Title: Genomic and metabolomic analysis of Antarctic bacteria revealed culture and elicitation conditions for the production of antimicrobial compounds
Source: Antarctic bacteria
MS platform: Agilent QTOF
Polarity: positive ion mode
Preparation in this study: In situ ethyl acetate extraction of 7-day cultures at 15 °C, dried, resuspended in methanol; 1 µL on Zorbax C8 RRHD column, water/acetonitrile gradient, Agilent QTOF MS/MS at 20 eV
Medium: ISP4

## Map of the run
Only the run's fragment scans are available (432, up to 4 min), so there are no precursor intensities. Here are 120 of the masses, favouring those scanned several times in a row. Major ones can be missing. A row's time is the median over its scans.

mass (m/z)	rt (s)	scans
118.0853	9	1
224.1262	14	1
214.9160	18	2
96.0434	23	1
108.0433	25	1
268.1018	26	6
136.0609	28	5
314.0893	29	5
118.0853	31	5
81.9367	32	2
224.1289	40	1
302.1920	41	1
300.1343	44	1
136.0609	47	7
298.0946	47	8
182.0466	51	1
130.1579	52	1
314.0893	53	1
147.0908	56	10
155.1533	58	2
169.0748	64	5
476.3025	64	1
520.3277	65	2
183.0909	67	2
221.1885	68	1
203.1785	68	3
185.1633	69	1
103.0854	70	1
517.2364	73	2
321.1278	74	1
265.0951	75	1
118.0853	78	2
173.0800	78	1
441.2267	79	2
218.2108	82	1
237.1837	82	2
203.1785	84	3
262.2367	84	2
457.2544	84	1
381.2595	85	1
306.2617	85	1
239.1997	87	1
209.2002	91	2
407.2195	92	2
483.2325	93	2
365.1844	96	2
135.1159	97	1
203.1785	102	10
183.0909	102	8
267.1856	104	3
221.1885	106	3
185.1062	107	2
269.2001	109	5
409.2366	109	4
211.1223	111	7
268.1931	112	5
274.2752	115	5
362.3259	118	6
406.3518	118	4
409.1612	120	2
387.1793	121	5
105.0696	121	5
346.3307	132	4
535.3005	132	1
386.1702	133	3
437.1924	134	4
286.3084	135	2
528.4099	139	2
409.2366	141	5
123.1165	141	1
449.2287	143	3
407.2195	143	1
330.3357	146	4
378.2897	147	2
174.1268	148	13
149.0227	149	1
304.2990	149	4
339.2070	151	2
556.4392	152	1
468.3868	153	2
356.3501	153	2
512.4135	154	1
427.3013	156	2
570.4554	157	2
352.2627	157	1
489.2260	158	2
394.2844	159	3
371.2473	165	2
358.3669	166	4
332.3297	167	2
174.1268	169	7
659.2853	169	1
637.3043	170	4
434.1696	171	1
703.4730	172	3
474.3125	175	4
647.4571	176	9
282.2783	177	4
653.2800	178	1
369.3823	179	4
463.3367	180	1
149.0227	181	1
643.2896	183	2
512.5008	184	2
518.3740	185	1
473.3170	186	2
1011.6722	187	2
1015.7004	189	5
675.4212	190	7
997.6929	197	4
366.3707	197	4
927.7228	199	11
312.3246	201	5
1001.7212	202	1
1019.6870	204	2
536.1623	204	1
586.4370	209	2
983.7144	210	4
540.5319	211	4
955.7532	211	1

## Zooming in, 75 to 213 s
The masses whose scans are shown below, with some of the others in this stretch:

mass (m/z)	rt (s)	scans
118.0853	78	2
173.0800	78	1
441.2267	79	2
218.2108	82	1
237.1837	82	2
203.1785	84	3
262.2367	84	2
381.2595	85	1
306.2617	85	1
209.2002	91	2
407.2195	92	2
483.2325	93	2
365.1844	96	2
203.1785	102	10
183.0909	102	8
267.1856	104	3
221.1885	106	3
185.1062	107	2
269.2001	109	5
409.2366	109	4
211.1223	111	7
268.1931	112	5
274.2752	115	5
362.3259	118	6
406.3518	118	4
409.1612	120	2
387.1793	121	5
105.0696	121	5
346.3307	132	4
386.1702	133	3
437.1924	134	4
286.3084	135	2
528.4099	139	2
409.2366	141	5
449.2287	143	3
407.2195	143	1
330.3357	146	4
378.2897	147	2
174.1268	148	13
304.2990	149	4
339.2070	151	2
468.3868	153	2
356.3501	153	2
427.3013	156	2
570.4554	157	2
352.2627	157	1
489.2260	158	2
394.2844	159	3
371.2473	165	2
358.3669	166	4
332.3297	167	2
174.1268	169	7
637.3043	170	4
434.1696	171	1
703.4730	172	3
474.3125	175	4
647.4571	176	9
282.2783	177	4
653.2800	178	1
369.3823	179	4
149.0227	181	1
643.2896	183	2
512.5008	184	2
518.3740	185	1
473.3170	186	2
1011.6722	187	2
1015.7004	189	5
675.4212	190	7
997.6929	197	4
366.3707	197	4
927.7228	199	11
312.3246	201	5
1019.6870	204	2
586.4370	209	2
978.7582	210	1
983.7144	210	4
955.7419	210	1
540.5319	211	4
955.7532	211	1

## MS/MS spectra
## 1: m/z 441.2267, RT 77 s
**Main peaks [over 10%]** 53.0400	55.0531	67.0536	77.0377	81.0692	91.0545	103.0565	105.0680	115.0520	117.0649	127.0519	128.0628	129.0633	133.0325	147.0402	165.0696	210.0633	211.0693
Fragments with one fitting formula: 91.0545 C7H7+, 55.0531 C4H7+, 53.0400 C4H5+.

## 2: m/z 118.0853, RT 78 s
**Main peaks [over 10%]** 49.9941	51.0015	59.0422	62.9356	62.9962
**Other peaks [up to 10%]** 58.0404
Ion formula probably C5H12NO2+. A better scan would help confirm this. Some main peaks are unassigned, so the spectrum may be mixed.

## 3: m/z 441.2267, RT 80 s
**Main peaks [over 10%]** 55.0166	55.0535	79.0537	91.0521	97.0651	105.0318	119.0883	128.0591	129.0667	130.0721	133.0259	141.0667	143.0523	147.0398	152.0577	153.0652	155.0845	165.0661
Fragments with one fitting formula: 55.0535 C4H7+, 55.0166 C3H3O+.

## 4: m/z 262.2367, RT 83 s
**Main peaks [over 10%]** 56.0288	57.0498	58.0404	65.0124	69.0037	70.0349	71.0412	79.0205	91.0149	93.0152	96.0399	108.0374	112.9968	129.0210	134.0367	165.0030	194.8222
Ion formula probably C14H32NO3+. A better scan would help confirm this. Some main peaks are unassigned, so the spectrum may be mixed.

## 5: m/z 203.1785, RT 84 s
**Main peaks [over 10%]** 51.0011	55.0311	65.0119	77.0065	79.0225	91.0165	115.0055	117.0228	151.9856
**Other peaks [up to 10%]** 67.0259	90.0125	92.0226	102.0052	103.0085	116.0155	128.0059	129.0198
Ion formula probably C15H23+. A better scan would help confirm this. Some main peaks are unassigned, so the spectrum may be mixed.

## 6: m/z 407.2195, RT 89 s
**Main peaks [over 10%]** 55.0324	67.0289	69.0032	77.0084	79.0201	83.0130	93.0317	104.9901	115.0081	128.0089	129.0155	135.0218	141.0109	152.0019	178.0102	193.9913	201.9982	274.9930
Fragments with one fitting formula: 83.0130 C4H3O2+, 67.0289 C3H3N2+.

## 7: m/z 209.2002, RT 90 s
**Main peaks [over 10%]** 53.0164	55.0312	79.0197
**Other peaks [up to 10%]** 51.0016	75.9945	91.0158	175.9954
Ion formula probably C13H25N2+. A better scan would help confirm this. Some main peaks are unassigned, so the spectrum may be mixed.

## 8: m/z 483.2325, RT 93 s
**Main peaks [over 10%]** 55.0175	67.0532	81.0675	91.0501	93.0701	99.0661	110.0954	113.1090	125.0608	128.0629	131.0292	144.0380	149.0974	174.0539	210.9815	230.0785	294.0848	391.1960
Fragments with one fitting formula: 125.0608 C7H9O2+, 93.0701 C7H9+, 55.0175 C3H3O+.

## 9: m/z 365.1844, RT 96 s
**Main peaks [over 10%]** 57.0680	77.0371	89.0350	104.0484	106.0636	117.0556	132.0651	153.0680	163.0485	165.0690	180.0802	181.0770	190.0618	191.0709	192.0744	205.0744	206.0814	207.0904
Likely formula C22H24N2O3 ([M+H]+, ion C22H25N2O3+). Estimated probability 0.90.
Fragment ions: m/z 77.0371 C6H5+; m/z 89.0350 C2H5N2O2+; m/z 104.0484 C7H6N+; m/z 106.0636 C7H8N+; m/z 117.0556 C5H9O3+; m/z 132.0651 C5H10NO3+; m/z 153.0680 C12H9+; m/z 163.0485 C8H7N2O2+; m/z 165.0690 C13H9+; m/z 180.0802 C13H10N+; m/z 181.0770 C12H9N2+; m/z 191.0709 C11H11O3+; m/z 205.0744 C14H9N2+; m/z 206.0814 C11H12NO3+; m/z 207.0904 C14H11N2+

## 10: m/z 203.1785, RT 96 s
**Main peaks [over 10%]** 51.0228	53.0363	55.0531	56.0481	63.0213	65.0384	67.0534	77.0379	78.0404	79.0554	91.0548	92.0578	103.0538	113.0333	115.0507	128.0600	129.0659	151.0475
Ion formula probably C15H23+. Estimated probability 0.80.
Fragment ions: m/z 51.0228 C4H3+; m/z 55.0531 C4H7+; m/z 63.0213 C5H3+; m/z 65.0384 C5H5+; m/z 67.0534 C5H7+; m/z 77.0379 C6H5+; m/z 79.0554 C6H7+; m/z 91.0548 C7H7+; m/z 103.0538 C8H7+

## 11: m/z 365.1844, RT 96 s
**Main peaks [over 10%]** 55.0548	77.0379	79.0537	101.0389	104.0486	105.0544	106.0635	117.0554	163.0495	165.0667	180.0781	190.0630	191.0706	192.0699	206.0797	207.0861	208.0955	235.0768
Likely formula C22H24N2O3 ([M+H]+, ion C22H25N2O3+). A better scan would help confirm this. Estimated probability 0.88.
Fragment ions: m/z 55.0548 C4H7+; m/z 77.0379 C6H5+; m/z 79.0537 C6H7+; m/z 101.0389 C8H5+; m/z 104.0486 C7H6N+; m/z 105.0544 C4H9O3+; m/z 106.0635 C7H8N+; m/z 117.0554 C5H9O3+; m/z 163.0495 C8H7N2O2+; m/z 165.0667 C8H9N2O2+; m/z 190.0630 C14H8N+; m/z 191.0706 C11H11O3+; m/z 206.0797 C11H12NO3+; m/z 208.0955 C11H14NO3+; m/z 235.0768 C16H11O2+

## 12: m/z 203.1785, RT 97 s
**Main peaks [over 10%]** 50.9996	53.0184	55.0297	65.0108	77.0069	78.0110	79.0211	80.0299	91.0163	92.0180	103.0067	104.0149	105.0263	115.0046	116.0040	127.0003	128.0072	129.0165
Composition C15H23+; not identified further. A better scan would help confirm this. Some main peaks are unassigned, so the spectrum may be mixed.

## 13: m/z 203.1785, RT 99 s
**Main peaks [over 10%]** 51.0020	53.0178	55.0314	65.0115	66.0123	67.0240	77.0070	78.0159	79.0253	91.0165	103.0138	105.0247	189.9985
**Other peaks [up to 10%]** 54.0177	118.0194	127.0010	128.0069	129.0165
Composition C15H23+; not identified further. A better scan would help confirm this. Some main peaks are unassigned, so the spectrum may be mixed.

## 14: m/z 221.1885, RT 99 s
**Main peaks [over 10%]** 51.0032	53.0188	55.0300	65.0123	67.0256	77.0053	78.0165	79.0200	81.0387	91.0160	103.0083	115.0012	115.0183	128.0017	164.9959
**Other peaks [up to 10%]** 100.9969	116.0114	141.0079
Ion formula probably C15H25O+. This ion alone may not settle the call. Some main peaks are unassigned, so the spectrum may be mixed.

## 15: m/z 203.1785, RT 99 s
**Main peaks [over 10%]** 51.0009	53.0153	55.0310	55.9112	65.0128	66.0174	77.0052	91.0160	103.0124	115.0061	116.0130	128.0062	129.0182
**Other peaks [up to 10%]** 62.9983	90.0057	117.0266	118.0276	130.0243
Composition C15H23+; not identified further. A better scan would help confirm this. Some main peaks are unassigned, so the spectrum may be mixed.

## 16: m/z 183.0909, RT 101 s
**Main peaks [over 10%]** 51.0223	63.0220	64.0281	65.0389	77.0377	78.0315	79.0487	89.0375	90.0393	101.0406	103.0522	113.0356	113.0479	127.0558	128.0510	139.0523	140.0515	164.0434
Composition C12H11N2+; not identified further. A better scan would help confirm this. Some main peaks are unassigned, so the spectrum may be mixed.

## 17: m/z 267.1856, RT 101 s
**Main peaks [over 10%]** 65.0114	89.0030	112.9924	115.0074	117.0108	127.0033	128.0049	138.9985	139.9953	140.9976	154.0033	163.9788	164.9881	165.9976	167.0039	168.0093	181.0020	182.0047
Ion formula probably C18H23N2+. A better scan would help confirm this. Some main peaks are unassigned, so the spectrum may be mixed.

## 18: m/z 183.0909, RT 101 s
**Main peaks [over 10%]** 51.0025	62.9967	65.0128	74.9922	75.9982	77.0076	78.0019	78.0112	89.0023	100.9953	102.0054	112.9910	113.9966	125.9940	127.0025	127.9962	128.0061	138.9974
Composition C12H11N2+; not identified further. A better scan would help confirm this. Some main peaks are unassigned, so the spectrum may be mixed.

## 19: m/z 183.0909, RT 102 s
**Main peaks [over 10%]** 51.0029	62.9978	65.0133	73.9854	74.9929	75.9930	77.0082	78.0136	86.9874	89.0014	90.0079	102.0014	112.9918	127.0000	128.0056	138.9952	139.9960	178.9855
Composition C12H11N2+; not identified further. A better scan would help confirm this. Some main peaks are unassigned, so the spectrum may be mixed.

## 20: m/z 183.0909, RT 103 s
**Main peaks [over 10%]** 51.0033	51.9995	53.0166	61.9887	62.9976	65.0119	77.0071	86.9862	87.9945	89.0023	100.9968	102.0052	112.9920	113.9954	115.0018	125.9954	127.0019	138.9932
Composition C12H11N2+; not identified further. A better scan would help confirm this. Some main peaks are unassigned, so the spectrum may be mixed.

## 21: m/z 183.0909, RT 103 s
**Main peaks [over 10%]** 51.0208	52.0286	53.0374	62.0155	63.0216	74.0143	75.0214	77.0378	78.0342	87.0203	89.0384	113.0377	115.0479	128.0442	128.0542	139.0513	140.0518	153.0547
Likely formula C12H10N2 ([M+H]+, ion C12H11N2+). A better scan would help confirm this. Estimated probability 0.92.
Fragment ions: m/z 53.0374 C4H5+; m/z 63.0216 C5H3+; m/z 77.0378 C6H5+; m/z 78.0342 C5H4N+; m/z 89.0384 C7H5+ loss of C5H6N2; m/z 113.0377 C9H5+ loss of C3H6N2

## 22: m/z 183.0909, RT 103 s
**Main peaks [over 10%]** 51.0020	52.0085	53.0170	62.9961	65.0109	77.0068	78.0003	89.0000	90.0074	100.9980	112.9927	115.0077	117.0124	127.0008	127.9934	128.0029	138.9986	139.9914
Composition C12H11N2+; not identified further. A better scan would help confirm this. Some main peaks are unassigned, so the spectrum may be mixed.

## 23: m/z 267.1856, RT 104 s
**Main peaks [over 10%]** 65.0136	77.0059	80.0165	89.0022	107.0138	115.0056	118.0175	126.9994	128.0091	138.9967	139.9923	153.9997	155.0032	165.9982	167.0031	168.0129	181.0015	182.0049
Ion formula probably C18H23N2+. A better scan would help confirm this. Some main peaks are unassigned, so the spectrum may be mixed.

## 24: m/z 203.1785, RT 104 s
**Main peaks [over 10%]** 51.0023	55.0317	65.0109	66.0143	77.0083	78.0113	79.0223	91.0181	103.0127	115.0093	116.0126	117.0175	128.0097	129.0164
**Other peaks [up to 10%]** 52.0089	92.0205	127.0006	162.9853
Composition C15H23+; not identified further. A better scan would help confirm this. Some main peaks are unassigned, so the spectrum may be mixed.

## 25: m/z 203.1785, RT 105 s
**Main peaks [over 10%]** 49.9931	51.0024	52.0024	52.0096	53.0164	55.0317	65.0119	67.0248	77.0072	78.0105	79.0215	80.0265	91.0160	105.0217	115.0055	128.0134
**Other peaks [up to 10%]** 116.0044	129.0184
Composition C15H23+; not identified further. A better scan would help confirm this. Some main peaks are unassigned, so the spectrum may be mixed.

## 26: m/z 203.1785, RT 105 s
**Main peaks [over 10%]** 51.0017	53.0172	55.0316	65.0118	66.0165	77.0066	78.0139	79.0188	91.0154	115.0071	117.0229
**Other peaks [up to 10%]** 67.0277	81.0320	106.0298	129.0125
Composition C15H23+; not identified further. A better scan would help confirm this. Some main peaks are unassigned, so the spectrum may be mixed.

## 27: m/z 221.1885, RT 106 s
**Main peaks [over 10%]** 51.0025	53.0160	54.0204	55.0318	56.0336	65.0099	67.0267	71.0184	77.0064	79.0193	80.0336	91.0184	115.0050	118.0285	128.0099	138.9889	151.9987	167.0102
Ion formula probably C15H25O+. This ion alone may not settle the call. Some main peaks are unassigned, so the spectrum may be mixed.

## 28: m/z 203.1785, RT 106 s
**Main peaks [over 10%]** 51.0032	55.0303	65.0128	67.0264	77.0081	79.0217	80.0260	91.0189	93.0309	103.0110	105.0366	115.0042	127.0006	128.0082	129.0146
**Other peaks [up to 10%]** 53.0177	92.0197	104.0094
Composition C15H23+; not identified further. A better scan would help confirm this. Some main peaks are unassigned, so the spectrum may be mixed.

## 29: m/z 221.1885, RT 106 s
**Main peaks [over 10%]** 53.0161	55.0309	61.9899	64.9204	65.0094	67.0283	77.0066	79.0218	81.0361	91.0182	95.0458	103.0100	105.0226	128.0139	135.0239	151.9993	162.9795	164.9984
Ion formula probably C15H25O+. This ion alone may not settle the call. Some main peaks are unassigned, so the spectrum may be mixed.

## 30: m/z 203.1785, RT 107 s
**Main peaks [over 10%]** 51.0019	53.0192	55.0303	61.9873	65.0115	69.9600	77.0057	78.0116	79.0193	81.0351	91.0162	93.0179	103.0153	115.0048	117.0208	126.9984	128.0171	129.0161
Composition C15H23+; not identified further. A better scan would help confirm this. Some main peaks are unassigned, so the spectrum may be mixed.

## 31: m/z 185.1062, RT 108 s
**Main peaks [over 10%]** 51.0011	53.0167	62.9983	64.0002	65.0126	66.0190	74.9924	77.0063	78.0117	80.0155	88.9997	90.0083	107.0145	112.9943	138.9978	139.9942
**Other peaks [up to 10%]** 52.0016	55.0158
Ion formula probably C12H13N2+. A better scan would help confirm this. Some main peaks are unassigned, so the spectrum may be mixed.

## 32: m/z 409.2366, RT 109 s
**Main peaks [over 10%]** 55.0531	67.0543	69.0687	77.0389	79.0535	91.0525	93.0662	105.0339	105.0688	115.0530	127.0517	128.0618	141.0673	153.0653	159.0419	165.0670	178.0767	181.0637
Ion formula probably C26H33O4+. Estimated probability 0.53.
Possible structures for C26H32O4 [M+H]+ (probability): CC12CCC3C(CCC4=CC(=O)CCC43CO)C1CCC2OC(=O)c1ccccc1 0.32; other 0.68
Fragment ions: m/z 55.0531 C4H7+; m/z 67.0543 C5H7+; m/z 69.0687 C5H9+; m/z 77.0389 C6H5+; m/z 79.0535 C6H7+; m/z 91.0525 C7H7+; m/z 105.0339 C7H5O+; m/z 105.0688 C8H9+; m/z 115.0530 C9H7+; m/z 159.0419 C10H7O2+; m/z 181.0637 C13H9O+

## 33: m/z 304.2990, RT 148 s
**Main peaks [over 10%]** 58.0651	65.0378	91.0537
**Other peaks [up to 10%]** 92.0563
Composition C21H38N+; not identified further. Estimated probability 1.00. Class: Benzene and substituted derivatives.
Fragment ions: m/z 58.0651 C3H8N+; m/z 65.0378 C5H5+; m/z 91.0537 C7H7+

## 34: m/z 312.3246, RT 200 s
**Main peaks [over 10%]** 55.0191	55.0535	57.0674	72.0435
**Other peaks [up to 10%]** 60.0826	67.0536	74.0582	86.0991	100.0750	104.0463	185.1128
Likely formula C20H41NO ([M+H]+, ion C20H42NO+). Estimated probability 0.96. Class: Fatty Acyls.
Possible structures for C20H41NO [M+H]+ (probability): N,N-dimethyloctadecanamide, CCCCCCCCCCCCCCCCCC(=O)N(C)C 0.43; other 0.57
Fragment ions: m/z 55.0191 C3H3O+; m/z 55.0535 C4H7+; m/z 67.0536 C5H7+; m/z 72.0435 C3H6NO+; m/z 74.0582 C3H8NO+; m/z 100.0750 C5H10NO+

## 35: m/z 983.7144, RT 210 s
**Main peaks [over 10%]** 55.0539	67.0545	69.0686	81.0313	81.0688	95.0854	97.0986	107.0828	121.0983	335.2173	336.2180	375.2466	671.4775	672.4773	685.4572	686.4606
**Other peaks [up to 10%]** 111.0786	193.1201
Likely formula C57H100O11 ([M+Na]+, ion C57H100NaO11+). Estimated probability 0.94.
Fragment ions: m/z 55.0539 C4H7+; m/z 67.0545 C5H7+; m/z 69.0686 C5H9+; m/z 81.0313 C3H6NaO+; m/z 95.0854 C7H11+; m/z 375.2466 C21H36NaO4+; m/z 685.4572 C39H66NaO8+

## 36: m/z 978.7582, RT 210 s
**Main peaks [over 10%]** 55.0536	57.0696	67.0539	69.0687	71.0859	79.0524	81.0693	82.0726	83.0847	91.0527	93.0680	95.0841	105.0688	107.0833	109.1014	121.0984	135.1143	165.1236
Comes out with scan 35, and together they fit one molecule, C57H100O11, as [M+Na]+ there and [M+NH4]+ here. So this ion is probably C57H104NO11+.
Fragment ions: m/z 55.0536 C4H7+; m/z 57.0696 C4H9+; m/z 67.0539 C5H7+; m/z 69.0687 C5H9+; m/z 71.0859 C5H11+; m/z 79.0524 C6H7+; m/z 81.0693 C6H9+; m/z 83.0847 C6H11+; m/z 91.0527 C7H7+; m/z 93.0680 C7H9+; m/z 95.0841 C7H11+; m/z 105.0688 C8H9+; m/z 109.1014 C8H13+

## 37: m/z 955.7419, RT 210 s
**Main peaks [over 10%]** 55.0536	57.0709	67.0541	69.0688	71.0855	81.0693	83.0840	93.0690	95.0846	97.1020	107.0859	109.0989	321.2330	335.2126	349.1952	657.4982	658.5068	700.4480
Ion formula probably C54H104N2O9P+. Estimated probability 0.51.
Fragment ions: m/z 55.0536 C4H7+; m/z 57.0709 C4H9+; m/z 67.0541 C5H7+; m/z 69.0688 C5H9+; m/z 71.0855 C5H11+; m/z 81.0693 C6H9+; m/z 83.0840 C6H11+; m/z 93.0690 C7H9+; m/z 95.0846 C7H11+; m/z 97.1020 C7H13+; m/z 107.0859 C8H11+; m/z 700.4480 C37H67NO9P+

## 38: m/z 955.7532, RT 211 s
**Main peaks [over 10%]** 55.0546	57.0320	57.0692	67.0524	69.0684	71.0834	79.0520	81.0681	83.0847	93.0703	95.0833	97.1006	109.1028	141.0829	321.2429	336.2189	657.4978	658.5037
Likely formula C57H104O9 ([M+Na]+, ion C57H104NaO9+). Estimated probability 0.75. Class: Glycerolipids. A better scan would help confirm this.
Fragment ions: m/z 55.0546 C4H7+; m/z 57.0320 C3H5O+; m/z 57.0692 C4H9+; m/z 69.0684 C5H9+; m/z 83.0847 C6H11+; m/z 93.0703 C7H9+; m/z 97.1006 C7H13+; m/z 321.2429 C20H33O3+

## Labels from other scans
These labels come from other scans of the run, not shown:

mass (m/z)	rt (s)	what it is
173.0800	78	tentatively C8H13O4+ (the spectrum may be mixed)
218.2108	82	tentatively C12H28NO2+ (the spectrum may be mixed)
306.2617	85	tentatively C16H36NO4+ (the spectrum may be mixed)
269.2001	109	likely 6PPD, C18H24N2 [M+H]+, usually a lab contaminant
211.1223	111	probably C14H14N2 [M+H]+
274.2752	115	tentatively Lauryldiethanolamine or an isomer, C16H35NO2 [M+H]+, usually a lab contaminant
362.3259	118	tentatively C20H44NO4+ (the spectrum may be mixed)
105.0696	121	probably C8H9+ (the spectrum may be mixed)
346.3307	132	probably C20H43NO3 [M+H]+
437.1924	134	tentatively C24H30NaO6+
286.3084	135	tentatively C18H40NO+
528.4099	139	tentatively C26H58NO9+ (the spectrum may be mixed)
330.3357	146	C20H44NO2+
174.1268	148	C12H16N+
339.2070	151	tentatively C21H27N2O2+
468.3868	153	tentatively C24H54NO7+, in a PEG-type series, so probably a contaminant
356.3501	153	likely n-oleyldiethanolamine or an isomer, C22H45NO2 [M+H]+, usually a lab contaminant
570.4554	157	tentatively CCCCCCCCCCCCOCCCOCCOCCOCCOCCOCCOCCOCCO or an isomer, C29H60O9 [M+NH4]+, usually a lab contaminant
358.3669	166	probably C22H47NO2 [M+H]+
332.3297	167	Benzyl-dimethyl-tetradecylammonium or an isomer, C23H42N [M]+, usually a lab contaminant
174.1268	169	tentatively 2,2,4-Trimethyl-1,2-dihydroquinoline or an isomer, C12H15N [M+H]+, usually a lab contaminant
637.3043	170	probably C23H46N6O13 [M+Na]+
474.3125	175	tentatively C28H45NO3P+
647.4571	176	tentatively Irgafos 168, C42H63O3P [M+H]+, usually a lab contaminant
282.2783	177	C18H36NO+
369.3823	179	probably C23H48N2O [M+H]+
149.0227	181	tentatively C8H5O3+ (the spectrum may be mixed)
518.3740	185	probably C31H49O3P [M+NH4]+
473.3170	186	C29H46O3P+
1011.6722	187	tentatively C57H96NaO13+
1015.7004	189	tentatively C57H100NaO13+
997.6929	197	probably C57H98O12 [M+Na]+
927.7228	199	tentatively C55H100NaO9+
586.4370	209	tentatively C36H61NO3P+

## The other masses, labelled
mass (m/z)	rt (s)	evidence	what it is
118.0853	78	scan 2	tentatively C5H12NO2+ (the spectrum may be mixed)
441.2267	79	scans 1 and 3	unknown
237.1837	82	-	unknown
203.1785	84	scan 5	tentatively C15H23+ (the spectrum may be mixed)
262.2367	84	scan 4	tentatively C14H32NO3+ (the spectrum may be mixed)
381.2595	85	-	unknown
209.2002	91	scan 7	tentatively C13H25N2+ (the spectrum may be mixed)
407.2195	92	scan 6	unknown
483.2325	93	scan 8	unknown
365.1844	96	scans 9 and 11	probably C22H24N2O3 [M+H]+
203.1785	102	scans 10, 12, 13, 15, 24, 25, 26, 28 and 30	tentatively C15H23+
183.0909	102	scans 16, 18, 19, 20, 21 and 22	probably C12H10N2 [M+H]+
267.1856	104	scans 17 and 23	tentatively C18H23N2+ (the spectrum may be mixed)
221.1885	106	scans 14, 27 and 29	tentatively C15H25O+ (the spectrum may be mixed)
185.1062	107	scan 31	tentatively C12H13N2+ (the spectrum may be mixed)
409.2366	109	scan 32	tentatively C26H33O4+
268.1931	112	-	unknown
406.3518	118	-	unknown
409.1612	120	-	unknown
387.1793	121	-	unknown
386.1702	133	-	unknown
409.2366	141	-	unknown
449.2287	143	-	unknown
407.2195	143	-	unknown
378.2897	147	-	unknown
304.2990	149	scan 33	C21H38N+
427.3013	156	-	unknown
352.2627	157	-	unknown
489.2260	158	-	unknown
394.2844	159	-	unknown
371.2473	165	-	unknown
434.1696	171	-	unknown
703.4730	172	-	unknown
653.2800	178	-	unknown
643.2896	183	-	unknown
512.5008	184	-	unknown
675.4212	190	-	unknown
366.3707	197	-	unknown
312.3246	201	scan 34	probably C20H41NO [M+H]+
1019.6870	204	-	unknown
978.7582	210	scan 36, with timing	probably [M+NH4]+ of the molecule that gives 983.7144 (C57H100O11)
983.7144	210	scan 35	probably C57H100O11 [M+Na]+
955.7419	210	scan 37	tentatively C54H104N2O9P+
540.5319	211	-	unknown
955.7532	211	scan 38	probably C57H104O9 [M+Na]+

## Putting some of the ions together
- At 210 s, 2 masses probably come from one molecule, C57H100O11: 983.7144 [M+Na]+ and 978.7582 [M+NH4]+.